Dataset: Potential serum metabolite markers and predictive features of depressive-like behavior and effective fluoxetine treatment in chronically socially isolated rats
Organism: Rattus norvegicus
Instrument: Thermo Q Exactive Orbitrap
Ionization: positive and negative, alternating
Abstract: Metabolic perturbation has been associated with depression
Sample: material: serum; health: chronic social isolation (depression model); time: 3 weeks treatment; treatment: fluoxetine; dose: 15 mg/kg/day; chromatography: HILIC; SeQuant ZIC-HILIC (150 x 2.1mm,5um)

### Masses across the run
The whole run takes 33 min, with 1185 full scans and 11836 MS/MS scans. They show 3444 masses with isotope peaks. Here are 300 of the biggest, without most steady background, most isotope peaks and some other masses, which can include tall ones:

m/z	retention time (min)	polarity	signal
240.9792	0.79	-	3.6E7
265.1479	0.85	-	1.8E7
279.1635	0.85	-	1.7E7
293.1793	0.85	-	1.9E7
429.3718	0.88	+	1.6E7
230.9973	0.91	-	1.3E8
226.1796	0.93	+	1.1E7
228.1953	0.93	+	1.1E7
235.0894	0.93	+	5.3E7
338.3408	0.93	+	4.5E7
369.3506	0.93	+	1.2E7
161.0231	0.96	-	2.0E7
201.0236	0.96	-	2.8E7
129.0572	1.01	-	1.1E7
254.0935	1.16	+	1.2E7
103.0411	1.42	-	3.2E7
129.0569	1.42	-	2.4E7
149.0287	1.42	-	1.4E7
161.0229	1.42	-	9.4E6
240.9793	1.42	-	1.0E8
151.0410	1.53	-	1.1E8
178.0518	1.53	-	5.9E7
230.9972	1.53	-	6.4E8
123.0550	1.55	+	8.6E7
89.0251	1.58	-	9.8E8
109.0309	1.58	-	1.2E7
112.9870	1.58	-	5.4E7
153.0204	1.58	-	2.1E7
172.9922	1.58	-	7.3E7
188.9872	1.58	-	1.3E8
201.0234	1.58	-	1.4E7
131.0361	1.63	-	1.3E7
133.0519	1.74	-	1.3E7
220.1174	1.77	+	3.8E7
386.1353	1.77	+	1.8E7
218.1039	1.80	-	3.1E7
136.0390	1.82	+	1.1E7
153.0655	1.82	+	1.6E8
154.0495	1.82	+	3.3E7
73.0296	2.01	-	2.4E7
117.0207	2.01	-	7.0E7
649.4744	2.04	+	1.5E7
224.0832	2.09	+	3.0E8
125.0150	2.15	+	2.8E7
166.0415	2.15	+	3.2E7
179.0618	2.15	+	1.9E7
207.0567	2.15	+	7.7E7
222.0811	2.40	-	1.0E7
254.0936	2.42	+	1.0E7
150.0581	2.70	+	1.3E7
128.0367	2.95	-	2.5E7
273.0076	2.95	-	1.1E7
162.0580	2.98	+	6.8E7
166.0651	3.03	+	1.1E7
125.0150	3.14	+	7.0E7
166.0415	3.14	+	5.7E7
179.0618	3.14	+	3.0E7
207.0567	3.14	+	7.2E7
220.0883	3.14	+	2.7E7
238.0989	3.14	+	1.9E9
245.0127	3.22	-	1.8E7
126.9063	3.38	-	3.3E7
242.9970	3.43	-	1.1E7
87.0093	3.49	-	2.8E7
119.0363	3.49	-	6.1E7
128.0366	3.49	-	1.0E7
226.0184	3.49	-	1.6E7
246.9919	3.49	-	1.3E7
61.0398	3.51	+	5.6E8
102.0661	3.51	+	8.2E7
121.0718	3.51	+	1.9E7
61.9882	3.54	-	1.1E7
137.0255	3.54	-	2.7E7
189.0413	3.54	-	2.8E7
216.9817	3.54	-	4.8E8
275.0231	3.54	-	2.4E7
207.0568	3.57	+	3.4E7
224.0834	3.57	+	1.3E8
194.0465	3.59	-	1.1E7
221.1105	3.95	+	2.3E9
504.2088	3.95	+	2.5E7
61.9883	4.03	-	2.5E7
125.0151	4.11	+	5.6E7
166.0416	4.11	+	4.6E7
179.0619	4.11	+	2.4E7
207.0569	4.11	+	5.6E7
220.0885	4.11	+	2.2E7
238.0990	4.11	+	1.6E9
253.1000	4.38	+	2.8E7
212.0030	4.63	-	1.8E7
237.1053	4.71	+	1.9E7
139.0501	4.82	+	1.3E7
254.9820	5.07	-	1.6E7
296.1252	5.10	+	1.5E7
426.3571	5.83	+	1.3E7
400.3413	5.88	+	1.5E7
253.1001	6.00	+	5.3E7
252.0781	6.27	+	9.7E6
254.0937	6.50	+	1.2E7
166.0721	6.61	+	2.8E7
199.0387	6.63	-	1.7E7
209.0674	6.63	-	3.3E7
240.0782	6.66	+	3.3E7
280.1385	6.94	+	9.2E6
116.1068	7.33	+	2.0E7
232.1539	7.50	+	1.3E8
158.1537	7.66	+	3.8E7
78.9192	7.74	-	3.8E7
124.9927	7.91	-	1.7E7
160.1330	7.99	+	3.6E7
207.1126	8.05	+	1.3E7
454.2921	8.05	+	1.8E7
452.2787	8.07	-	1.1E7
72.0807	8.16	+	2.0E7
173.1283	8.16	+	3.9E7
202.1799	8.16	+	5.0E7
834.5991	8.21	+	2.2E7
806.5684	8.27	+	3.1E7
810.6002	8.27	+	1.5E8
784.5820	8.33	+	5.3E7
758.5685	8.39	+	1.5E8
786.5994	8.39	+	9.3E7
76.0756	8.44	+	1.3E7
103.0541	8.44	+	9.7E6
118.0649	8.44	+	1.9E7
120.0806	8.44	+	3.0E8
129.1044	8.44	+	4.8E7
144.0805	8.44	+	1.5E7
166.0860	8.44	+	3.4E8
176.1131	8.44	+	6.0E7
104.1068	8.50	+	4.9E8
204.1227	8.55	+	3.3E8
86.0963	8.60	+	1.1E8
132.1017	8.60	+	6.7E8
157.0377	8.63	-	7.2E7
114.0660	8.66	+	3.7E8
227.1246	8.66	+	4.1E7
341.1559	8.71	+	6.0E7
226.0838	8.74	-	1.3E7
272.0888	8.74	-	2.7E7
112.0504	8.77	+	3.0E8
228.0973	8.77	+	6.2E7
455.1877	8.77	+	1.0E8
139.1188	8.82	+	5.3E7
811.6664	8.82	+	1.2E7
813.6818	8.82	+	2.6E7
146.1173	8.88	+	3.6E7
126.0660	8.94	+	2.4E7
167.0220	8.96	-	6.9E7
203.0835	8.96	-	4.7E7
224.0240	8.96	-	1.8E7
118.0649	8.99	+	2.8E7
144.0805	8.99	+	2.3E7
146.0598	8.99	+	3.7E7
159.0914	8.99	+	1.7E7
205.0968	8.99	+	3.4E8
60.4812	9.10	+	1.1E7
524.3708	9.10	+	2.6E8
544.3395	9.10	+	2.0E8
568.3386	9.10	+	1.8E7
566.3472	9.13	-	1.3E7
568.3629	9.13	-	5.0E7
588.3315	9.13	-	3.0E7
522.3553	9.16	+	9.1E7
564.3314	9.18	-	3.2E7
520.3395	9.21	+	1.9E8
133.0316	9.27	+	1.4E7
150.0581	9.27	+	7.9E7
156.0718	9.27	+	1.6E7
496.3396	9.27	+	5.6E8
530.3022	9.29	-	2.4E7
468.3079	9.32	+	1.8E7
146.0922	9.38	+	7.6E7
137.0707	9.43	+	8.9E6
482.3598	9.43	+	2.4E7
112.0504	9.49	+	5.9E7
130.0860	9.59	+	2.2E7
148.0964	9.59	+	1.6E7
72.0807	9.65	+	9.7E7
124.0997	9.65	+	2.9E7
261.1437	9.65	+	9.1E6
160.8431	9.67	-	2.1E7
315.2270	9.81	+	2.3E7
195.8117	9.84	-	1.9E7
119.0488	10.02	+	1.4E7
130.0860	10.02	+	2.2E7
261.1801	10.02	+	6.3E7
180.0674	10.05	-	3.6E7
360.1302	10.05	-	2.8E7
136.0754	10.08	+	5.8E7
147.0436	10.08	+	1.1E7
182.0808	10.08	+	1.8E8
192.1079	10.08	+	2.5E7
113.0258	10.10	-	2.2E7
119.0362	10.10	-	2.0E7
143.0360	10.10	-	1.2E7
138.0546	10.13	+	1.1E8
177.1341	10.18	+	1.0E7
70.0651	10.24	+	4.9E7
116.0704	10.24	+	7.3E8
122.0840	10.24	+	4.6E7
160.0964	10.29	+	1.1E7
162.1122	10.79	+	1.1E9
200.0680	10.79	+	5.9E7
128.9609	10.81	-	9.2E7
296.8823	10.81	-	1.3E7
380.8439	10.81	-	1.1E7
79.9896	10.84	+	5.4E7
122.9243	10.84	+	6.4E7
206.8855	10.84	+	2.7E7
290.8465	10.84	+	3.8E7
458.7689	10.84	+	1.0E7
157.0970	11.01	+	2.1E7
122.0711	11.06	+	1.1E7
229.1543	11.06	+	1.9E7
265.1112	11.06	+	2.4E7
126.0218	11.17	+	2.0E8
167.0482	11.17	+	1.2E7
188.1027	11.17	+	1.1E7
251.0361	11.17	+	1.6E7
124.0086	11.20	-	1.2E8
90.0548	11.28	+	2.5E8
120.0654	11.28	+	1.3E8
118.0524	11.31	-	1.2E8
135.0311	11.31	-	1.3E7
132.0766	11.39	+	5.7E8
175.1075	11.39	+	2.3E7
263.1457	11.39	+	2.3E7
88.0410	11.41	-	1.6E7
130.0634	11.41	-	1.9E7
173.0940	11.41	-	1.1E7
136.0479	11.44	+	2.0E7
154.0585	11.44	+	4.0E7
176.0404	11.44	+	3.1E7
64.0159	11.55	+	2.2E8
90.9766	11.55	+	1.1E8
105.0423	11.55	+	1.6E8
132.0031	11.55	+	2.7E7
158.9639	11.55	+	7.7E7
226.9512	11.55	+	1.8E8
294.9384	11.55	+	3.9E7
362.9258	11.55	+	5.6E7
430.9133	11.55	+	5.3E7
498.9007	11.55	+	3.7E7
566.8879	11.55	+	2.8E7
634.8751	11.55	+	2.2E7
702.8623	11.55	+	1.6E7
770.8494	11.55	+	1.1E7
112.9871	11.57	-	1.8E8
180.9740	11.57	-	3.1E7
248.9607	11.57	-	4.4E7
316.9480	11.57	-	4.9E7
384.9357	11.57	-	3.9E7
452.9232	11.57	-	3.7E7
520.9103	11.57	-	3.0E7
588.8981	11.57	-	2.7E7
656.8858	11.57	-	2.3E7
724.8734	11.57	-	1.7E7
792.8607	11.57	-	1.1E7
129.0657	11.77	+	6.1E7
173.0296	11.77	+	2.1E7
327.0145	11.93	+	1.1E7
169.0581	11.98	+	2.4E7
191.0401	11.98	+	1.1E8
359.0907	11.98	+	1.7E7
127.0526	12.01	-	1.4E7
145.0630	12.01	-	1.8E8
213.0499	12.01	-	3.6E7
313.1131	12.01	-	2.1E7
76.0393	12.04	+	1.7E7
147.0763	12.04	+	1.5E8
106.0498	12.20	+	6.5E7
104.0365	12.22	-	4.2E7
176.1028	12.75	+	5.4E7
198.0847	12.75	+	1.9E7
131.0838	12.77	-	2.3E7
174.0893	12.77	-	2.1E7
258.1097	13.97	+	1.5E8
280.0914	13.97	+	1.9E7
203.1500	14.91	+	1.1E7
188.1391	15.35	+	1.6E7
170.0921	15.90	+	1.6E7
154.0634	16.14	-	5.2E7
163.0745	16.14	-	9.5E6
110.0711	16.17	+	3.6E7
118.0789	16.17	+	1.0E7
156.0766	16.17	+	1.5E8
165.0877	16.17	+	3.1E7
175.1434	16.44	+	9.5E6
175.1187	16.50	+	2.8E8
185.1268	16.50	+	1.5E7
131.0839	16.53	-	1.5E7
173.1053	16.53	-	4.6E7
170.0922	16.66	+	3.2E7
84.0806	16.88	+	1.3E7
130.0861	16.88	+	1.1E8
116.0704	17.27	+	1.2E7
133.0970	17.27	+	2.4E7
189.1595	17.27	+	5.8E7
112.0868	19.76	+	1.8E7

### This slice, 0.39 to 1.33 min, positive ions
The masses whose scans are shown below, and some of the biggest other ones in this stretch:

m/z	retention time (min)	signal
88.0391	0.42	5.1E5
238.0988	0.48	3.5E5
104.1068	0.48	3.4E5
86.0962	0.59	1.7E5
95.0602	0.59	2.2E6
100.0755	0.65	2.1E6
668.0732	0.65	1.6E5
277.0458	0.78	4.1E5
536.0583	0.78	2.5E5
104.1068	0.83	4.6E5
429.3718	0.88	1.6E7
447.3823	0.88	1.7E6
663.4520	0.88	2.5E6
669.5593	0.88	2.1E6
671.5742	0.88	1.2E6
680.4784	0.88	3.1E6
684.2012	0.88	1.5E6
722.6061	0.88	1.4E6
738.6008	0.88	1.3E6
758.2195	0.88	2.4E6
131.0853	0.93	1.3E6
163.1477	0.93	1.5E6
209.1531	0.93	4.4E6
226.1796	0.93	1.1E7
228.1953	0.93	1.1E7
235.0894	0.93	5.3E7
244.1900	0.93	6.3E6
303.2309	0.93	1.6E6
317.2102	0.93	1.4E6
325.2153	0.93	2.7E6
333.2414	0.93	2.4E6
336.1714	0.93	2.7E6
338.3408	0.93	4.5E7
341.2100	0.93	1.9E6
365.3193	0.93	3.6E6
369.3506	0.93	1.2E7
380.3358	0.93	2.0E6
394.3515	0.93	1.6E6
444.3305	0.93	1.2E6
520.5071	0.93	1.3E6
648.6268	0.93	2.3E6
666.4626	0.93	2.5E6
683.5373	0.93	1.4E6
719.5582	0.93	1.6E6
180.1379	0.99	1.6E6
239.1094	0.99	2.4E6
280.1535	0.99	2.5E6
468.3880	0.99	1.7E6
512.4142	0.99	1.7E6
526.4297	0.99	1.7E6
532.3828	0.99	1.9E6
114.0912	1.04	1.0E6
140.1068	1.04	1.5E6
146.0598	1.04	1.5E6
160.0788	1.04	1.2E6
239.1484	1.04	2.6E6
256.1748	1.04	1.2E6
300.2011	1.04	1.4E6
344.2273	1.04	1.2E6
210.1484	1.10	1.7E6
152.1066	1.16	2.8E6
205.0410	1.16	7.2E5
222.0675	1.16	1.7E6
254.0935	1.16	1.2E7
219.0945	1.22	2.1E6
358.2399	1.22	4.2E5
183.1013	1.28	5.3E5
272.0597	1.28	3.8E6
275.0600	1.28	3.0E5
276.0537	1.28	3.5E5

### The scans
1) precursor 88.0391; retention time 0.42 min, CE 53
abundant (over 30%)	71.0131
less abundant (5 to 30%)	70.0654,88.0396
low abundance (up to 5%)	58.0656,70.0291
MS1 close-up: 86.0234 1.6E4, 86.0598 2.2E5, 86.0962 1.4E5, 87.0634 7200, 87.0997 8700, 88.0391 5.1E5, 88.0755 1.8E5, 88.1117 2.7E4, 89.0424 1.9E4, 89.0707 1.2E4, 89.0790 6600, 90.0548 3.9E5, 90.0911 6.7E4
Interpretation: Composition C3H6NO2+; not identified further. Estimated probability 1.00.
Peaks: 70.0291 C3H4NO+; 71.0131 C3H3O2+; 88.0396 C3H6NO2+ (precursor)

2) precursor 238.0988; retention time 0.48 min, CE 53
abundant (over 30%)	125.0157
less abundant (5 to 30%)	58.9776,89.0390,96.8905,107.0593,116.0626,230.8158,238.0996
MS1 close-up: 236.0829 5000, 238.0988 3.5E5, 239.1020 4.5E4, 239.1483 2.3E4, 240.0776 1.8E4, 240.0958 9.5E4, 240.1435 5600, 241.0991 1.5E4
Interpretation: Composition C13H17ClNO+; not identified further. Estimated probability 0.99.
Peaks: 89.0390 C7H5+; 116.0626 C9H8+•; 125.0157 C7H6Cl+; 238.0996 C13H17ClNO+ (precursor)

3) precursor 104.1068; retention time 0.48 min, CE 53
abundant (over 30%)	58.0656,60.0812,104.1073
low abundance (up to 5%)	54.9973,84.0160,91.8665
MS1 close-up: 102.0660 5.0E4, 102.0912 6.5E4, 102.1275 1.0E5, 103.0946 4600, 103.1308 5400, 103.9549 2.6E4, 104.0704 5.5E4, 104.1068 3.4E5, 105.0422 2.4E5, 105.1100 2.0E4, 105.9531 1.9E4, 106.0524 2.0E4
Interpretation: Composition C5H14NO+; not identified further. Estimated probability 1.00.
Peaks: 58.0656 C3H8N+; 60.0812 C3H10N+; 104.1073 C5H14NO+ (precursor)

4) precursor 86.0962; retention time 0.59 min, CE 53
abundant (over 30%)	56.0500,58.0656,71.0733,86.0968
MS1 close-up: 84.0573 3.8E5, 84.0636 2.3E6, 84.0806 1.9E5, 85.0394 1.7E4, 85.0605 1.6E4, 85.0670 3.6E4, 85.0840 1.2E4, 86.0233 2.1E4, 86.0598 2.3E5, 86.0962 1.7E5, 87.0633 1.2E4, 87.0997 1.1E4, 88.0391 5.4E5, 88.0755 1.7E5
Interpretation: Composition C5H12N+; not identified further. Estimated probability 1.00. Class: Organonitrogen compounds.
Peaks: 56.0500 C3H6N+; 58.0656 C3H8N+; 86.0968 C5H12N+ (precursor)

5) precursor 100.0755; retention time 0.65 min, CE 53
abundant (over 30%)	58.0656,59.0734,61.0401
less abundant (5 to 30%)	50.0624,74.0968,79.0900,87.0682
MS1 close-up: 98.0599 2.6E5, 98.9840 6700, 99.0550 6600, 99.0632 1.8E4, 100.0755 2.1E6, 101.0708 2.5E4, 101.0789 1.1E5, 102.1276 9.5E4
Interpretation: C5H10NO+; most likely C5H9NO as [M+H]+. No structure assigned. Some main peaks are unassigned, so the spectrum may be mixed.

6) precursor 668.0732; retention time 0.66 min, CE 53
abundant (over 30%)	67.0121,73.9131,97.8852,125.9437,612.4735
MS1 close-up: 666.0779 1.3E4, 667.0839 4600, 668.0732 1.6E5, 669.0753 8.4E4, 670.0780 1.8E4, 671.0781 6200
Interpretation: Likely inorganic or metal-containing ion. This scan alone may not settle the call. Estimated probability 0.78.

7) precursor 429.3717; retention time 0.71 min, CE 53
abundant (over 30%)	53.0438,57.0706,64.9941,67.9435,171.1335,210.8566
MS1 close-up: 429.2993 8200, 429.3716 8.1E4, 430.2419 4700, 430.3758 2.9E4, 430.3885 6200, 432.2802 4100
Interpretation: Best ion formula, uncertain: C29H49O2+. This scan alone may not settle the call. Some main peaks are unassigned, so the spectrum may be mixed.

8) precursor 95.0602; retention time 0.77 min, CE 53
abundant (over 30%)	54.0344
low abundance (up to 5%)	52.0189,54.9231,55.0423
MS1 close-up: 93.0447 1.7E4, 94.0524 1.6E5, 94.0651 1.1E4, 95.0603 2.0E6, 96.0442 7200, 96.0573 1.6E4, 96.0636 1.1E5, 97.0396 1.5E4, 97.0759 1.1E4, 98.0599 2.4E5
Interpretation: Composition C5H7N2+; not identified further. Estimated probability 1.00.
Peaks: 54.0344 C3H4N+

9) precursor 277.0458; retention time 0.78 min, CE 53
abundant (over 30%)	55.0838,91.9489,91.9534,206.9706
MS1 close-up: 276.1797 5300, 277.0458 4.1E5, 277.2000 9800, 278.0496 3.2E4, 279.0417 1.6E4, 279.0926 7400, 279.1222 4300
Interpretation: Likely inorganic or metal-containing ion. Estimated probability 0.65.

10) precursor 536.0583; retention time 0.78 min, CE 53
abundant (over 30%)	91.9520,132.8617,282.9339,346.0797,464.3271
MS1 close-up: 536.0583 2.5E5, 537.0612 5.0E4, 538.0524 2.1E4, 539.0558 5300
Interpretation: Likely inorganic or metal-containing ion. Estimated probability 0.65.

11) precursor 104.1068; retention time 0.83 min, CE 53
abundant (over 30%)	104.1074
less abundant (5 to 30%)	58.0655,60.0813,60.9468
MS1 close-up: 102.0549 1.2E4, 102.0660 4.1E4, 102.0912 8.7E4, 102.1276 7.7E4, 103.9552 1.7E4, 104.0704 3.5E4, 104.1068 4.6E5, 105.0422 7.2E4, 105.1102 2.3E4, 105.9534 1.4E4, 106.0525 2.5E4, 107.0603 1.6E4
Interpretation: Composition C5H14NO+; not identified further. Estimated probability 1.00.
Peaks: 58.0655 C3H8N+; 60.0813 C3H10N+; 104.1074 C5H14NO+ (precursor)

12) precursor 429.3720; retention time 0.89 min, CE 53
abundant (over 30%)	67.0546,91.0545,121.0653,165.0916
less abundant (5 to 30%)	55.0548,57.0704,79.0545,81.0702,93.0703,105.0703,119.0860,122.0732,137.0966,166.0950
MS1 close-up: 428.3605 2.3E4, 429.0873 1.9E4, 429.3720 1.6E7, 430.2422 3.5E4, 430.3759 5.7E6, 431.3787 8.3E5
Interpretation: Best ion formula, uncertain: C29H49O2+. Estimated probability 0.82.
Peaks: 55.0548 C4H7+; 57.0704 C4H9+; 67.0546 C5H7+; 79.0545 C6H7+; 81.0702 C6H9+; 91.0545 C7H7+; 93.0703 C7H9+; 105.0703 C8H9+; 119.0860 C9H11+; 121.0653 C8H9O+; 122.0732 C8H10O+•; 137.0966 C9H13O+; 165.0916 C10H13O2+

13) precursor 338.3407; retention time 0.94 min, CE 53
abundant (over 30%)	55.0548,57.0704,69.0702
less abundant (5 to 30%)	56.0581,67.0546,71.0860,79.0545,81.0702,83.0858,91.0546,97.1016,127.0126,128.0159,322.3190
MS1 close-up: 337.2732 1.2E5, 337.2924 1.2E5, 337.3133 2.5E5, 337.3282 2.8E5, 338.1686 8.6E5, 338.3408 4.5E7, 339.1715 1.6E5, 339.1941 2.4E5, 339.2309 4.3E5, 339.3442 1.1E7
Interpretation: Best ion formula, uncertain: C22H44NO+. Estimated probability 0.89.
Peaks: 55.0548 C4H7+; 57.0704 C4H9+; 67.0546 C5H7+; 69.0702 C5H9+; 71.0860 C5H11+; 79.0545 C6H7+; 81.0702 C6H9+; 83.0858 C6H11+; 91.0546 C7H7+; 97.1016 C7H13+

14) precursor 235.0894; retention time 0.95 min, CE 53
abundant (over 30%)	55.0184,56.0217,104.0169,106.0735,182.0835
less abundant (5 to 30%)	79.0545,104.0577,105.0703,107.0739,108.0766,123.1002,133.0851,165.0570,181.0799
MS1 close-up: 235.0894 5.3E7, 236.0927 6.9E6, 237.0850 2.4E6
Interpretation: Best ion formula, uncertain: C12H15N2OS+. Estimated probability 0.68.
Structure candidates for C12H14N2OS [M+H]+, most likely first: 2-(2,6-dimethylphenyl)imino-1,3-thiazinan-4-one, Cc1cccc(C)c1N=C1NC(=O)CCS1 (0.39); 2-(2,4-dimethylphenyl)imino-1,3-thiazinan-4-one, Cc1ccc(N=C2NC(=O)CCS2)c(C)c1 (0.12); something else (0.49)
Peaks: 55.0184 C3H3O+; 79.0545 C6H7+; 104.0169 C3H6NOS+; 105.0703 C8H9+; 107.0739 C7H9N+•; 181.0799 C9H13N2S+; 182.0835 C12H10N2+•

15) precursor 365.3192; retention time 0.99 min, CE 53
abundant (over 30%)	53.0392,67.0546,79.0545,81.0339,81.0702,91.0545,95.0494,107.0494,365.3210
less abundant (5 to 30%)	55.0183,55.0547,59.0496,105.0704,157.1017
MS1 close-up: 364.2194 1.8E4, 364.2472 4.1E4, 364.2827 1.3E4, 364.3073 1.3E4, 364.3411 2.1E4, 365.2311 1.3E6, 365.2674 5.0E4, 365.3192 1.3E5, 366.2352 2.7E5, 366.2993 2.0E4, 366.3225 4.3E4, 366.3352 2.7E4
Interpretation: Formula candidates: C27H41+, score 0.51. Under C27H41+: fragment formulas: 157.1017 C12H13+, 105.0704 C8H9+, 91.0545 C7H7+, 81.0702 C6H9+, 79.0545 C6H7+, 67.0546 C5H7+, 55.0547 C4H7+, 53.0392 C4H5+. The spectrum may be mixed.

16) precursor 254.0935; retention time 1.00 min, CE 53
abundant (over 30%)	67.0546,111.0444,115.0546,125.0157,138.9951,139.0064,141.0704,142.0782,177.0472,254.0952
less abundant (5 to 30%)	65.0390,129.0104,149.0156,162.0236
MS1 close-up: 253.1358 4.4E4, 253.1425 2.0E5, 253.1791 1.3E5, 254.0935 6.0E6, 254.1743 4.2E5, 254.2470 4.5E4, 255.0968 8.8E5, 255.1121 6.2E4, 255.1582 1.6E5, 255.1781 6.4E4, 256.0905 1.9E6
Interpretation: Best ion formula, uncertain: C13H17ClNO2+. Estimated probability 0.74.
Peaks: 65.0390 C5H5+; 67.0546 C5H7+; 111.0444 C6H7O2+; 115.0546 C9H7+; 125.0157 C7H6Cl+; 129.0104 C6H6ClO+; 138.9951 C7H4ClO+; 141.0704 C11H9+; 142.0782 C11H10+•; 149.0156 C9H6Cl+; 162.0236 C10H7Cl+•; 177.0472 C11H10Cl+; 254.0952 C13H17ClNO2+ (precursor)

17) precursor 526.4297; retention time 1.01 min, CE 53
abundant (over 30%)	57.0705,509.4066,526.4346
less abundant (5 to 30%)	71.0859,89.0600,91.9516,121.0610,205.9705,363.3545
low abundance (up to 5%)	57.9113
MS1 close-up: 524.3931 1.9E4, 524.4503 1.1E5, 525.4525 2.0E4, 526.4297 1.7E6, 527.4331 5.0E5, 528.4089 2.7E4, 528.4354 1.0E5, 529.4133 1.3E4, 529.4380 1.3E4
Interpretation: C27H60NO8+; most likely C27H56O8 as [M+NH4]+. No structure assigned. Estimated probability 0.85.
Structure candidates for C27H56O8 [M+NH4]+, most likely first: CCCCCCCCCCCCCOCCOCCOCCOCCOCCOCCOCCO (0.51); CC(C)CCCCCCCCCCOCCOCCOCCOCCOCCOCCOCCO (0.10); something else (0.39)
Peaks: 57.0705 C4H9+; 71.0859 C5H11+; 509.4066 C27H57O8+; 526.4346 C27H60NO8+ (precursor)

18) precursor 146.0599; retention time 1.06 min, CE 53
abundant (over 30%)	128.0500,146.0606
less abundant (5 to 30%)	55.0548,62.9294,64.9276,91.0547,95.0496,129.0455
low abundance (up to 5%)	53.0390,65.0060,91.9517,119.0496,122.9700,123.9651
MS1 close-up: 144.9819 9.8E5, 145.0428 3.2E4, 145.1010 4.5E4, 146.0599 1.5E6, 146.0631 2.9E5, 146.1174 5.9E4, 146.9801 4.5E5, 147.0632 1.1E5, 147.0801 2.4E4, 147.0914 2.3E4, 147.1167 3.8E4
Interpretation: Composition C9H8NO+; not identified further. Estimated probability 0.99.
Peaks: 53.0390 C4H5+; 91.0547 C7H7+; 119.0496 C8H7O+; 128.0500 C9H6N+; 146.0606 C9H8NO+ (precursor)

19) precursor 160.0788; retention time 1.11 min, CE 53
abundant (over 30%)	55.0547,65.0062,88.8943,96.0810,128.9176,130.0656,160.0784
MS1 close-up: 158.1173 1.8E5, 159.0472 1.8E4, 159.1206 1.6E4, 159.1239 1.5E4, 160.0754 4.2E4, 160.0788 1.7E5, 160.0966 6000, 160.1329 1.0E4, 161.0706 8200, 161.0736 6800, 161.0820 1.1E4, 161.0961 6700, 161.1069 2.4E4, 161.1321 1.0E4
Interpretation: Best ion formula, uncertain: C7H14NOS+. Estimated probability 0.66.
Structure candidates for C7H13NOS [M+H]+, most likely first: 6-methylsulfinylhexanenitrile, C[S+]([O-])CCCCCC#N (0.07); 2-(4,5-dihydro-1,3-thiazol-2-yl)butan-1-ol, CCC(CO)C1=NCCS1 (in silico) (0.05); CCC1(CCO)NC=CS1 (in silico) (0.03); something else (0.85)
Peaks: 55.0547 C4H7+; 65.0062 CH5OS+; 96.0810 C6H10N+; 160.0784 C7H14NOS+ (precursor)

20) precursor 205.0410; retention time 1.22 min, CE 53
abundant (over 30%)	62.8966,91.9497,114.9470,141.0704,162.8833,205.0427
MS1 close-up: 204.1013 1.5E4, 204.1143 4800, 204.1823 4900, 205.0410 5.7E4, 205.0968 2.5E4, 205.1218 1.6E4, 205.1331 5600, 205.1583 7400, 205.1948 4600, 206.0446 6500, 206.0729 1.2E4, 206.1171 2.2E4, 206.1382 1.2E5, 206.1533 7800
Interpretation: Likely inorganic or metal-containing ion. Estimated probability 0.65. The spectrum may be mixed.

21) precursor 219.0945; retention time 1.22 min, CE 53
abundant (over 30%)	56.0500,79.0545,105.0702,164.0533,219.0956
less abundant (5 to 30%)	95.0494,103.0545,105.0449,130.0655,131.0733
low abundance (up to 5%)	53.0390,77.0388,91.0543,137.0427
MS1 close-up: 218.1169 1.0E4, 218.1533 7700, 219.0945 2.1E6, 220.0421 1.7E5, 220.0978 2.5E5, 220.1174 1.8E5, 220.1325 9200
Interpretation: C12H15N2S+; most likely C12H14N2S as [M+H]+. No structure assigned. Estimated probability 0.96.
Structure candidates for C12H14N2S [M+H]+, most likely first: C#CCNC(=S)Nc1c(C)cccc1C (in silico) (0.13); something else (0.87)
Peaks: 56.0500 C3H6N+; 79.0545 C6H7+; 91.0543 C7H7+; 103.0545 C8H7+; 105.0449 C6H5N2+; 105.0702 C8H9+; 130.0655 C9H8N+; 131.0733 C9H9N+•; 164.0533 C9H10NS+; 219.0956 C12H15N2S+ (precursor)

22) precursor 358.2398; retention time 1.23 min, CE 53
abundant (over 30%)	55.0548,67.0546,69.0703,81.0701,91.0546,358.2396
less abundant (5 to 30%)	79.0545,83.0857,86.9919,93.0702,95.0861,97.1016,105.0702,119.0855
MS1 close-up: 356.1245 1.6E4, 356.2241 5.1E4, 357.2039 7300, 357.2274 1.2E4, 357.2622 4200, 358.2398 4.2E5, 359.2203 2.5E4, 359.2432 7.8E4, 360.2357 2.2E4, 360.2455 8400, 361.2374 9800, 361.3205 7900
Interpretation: Formula candidates: C19H36NO3S+, score 0.77. Top candidate: [M+H]+ of C19H35NO3S. Under C19H36NO3S+: fragment formulas: 119.0855 C9H11+, 105.0702 C8H9+, 97.1016 C7H13+, 95.0861 C7H11+, 93.0702 C7H9+, 91.0546 C7H7+, 83.0857 C6H11+, 81.0701 C6H9+, 79.0545 C6H7+, 69.0703 C5H9+, 67.0546 C5H7+, 55.0548 C4H7+.

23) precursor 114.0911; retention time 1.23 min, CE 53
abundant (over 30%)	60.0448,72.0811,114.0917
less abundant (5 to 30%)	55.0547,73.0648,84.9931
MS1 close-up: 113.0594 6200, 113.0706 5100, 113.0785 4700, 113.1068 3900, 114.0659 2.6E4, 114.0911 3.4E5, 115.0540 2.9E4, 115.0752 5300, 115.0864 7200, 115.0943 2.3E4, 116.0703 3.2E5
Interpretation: C6H12NO+; most likely C6H11NO as [M+H]+. No structure assigned. Estimated probability 0.78.
Structure candidates for C6H11NO [M+H]+, most likely first: 2,4,4-Trimethyl-2-oxazoline, CC1=NC(C)(C)CO1 (0.27); 2-methylidene-1,3-oxazepane, C=C1NCCCCO1 (0.04); something else (0.69)
Peaks: 55.0547 C4H7+; 60.0448 C2H6NO+; 72.0811 C4H10N+; 73.0648 C4H9O+; 114.0917 C6H12NO+ (precursor)

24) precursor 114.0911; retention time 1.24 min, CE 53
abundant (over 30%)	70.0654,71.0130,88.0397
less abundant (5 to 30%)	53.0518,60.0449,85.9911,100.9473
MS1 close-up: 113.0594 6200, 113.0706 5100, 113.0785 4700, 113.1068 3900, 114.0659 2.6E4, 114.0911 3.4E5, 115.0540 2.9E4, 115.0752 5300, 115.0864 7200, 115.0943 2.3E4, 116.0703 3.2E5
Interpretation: Composition C6H12NO+; not identified further. Some main peaks are unassigned, so the spectrum may be mixed.

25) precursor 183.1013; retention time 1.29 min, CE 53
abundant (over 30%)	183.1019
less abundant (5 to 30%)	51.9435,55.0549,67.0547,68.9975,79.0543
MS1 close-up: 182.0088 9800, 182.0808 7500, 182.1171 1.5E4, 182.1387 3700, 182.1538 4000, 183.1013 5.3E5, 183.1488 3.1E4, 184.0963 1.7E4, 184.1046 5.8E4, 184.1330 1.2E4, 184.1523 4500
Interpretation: Composition C10H15O3+; not identified further. Estimated probability 0.99.
Structure candidates for C10H14O3 [M+H]+, most likely first: 4-hydroxy-6-pentylpyran-2-one, CCCCCc1cc(O)cc(=O)o1 (0.17); 4-hydroxy-1-oxaspiro[4.6]undec-3-en-2-one, O=C1C=C(O)C2(CCCCCC2)O1 (0.04); 6-pentylpyran-2,4-dione, CCCCCC1=CC(=O)CC(=O)O1 (0.04); something else (0.75)
Peaks: 55.0549 C4H7+; 67.0547 C5H7+; 68.9975 C3HO2+; 79.0543 C6H7+; 183.1019 C10H15O3+ (precursor)

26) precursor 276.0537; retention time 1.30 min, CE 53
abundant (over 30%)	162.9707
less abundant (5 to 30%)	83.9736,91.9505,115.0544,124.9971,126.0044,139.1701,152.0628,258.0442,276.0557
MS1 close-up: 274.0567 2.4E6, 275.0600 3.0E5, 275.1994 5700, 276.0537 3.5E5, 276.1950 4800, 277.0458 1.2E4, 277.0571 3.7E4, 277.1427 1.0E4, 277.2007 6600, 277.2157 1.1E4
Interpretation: Neutral losses: H2O to 258.0442.

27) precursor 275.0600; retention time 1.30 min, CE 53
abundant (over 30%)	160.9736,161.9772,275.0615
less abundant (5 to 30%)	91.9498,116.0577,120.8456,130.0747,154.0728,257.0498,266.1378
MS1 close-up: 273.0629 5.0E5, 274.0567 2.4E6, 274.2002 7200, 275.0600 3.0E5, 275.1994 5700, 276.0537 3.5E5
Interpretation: Likely inorganic or metal-containing ion. Estimated probability 0.80.

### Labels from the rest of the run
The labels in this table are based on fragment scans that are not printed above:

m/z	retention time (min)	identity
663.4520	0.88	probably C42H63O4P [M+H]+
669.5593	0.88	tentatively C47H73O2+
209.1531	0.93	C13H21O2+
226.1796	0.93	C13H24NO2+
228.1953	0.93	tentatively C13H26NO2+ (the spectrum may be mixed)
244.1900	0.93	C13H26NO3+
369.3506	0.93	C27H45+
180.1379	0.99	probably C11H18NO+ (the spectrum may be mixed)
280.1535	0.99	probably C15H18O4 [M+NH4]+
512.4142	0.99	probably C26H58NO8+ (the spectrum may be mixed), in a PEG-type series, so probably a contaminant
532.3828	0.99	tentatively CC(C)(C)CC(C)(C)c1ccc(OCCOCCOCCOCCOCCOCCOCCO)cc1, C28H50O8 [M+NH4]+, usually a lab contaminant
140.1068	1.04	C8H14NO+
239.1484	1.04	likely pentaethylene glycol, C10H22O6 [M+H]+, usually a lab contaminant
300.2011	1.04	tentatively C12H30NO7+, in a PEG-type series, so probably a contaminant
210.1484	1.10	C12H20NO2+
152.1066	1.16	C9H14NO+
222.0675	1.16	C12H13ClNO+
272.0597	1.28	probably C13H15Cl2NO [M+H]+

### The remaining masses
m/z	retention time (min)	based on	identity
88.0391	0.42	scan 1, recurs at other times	C3H6NO2+ (perhaps background, or a peak's tail)
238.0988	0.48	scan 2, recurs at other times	C13H17ClNO+ (perhaps background, or a peak's tail)
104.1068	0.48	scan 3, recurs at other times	C5H14NO+ (perhaps background, or a peak's tail)
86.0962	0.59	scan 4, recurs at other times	C5H12N+ (perhaps background, or a peak's tail)
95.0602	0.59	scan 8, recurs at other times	C5H7N2+ (perhaps background, or a peak's tail)
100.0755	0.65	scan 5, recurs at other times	probably C5H9NO [M+H]+ (the spectrum may be mixed) (perhaps background, or a peak's tail)
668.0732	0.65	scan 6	probably an inorganic or metal-containing ion
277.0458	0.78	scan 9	probably an inorganic or metal-containing ion
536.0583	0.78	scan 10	probably an inorganic or metal-containing ion
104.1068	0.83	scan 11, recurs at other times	C5H14NO+ (perhaps background, or a peak's tail)
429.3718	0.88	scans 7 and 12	tentatively C29H49O2+ (the spectrum may be mixed)
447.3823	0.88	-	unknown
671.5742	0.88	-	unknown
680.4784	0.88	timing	probably [M+NH4]+ of the molecule that gives 663.4520 (C42H63O4P)
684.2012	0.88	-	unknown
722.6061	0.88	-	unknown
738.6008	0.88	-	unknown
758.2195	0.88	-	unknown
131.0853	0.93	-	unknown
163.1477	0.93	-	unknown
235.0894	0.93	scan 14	tentatively C12H15N2OS+
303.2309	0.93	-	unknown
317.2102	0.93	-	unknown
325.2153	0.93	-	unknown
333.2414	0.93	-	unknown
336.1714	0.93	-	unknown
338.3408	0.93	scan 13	tentatively C22H44NO+
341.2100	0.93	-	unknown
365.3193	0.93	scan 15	unknown
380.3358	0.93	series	probably an ethoxylated polymer, in a series with steps of C2H4O
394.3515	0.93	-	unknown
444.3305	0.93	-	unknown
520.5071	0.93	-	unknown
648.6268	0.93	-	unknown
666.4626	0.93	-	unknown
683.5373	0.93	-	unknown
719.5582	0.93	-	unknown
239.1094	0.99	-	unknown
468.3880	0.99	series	probably an ethoxylated polymer, in a series with steps of C2H4O
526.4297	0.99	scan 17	probably C27H56O8 [M+NH4]+
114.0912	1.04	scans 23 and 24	probably C6H11NO [M+H]+
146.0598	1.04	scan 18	C9H8NO+
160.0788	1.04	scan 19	tentatively C7H14NOS+
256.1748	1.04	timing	probably [M+NH4]+ of the molecule that gives 239.1484 (likely pentaethylene glycol), usually a lab contaminant
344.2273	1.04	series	probably an ethoxylated polymer, in a series with steps of C2H4O
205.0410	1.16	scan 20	probably an inorganic or metal-containing ion
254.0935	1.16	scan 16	tentatively C13H17ClNO2+
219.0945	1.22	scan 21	probably C12H14N2S [M+H]+
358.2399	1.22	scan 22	unknown
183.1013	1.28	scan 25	C10H15O3+
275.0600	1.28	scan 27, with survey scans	probably an isotope peak of 272.0597
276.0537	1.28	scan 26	unknown

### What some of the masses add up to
- At 0.88 min, 2 masses probably come from one molecule, C42H63O4P: 663.4520 [M+H]+ and 680.4784 [M+NH4]+.
- At 1.04 min, 2 masses probably come from one molecule, likely pentaethylene glycol (C10H22O6), usually a lab contaminant: 239.1484 [M+H]+ and 256.1748 [M+NH4]+.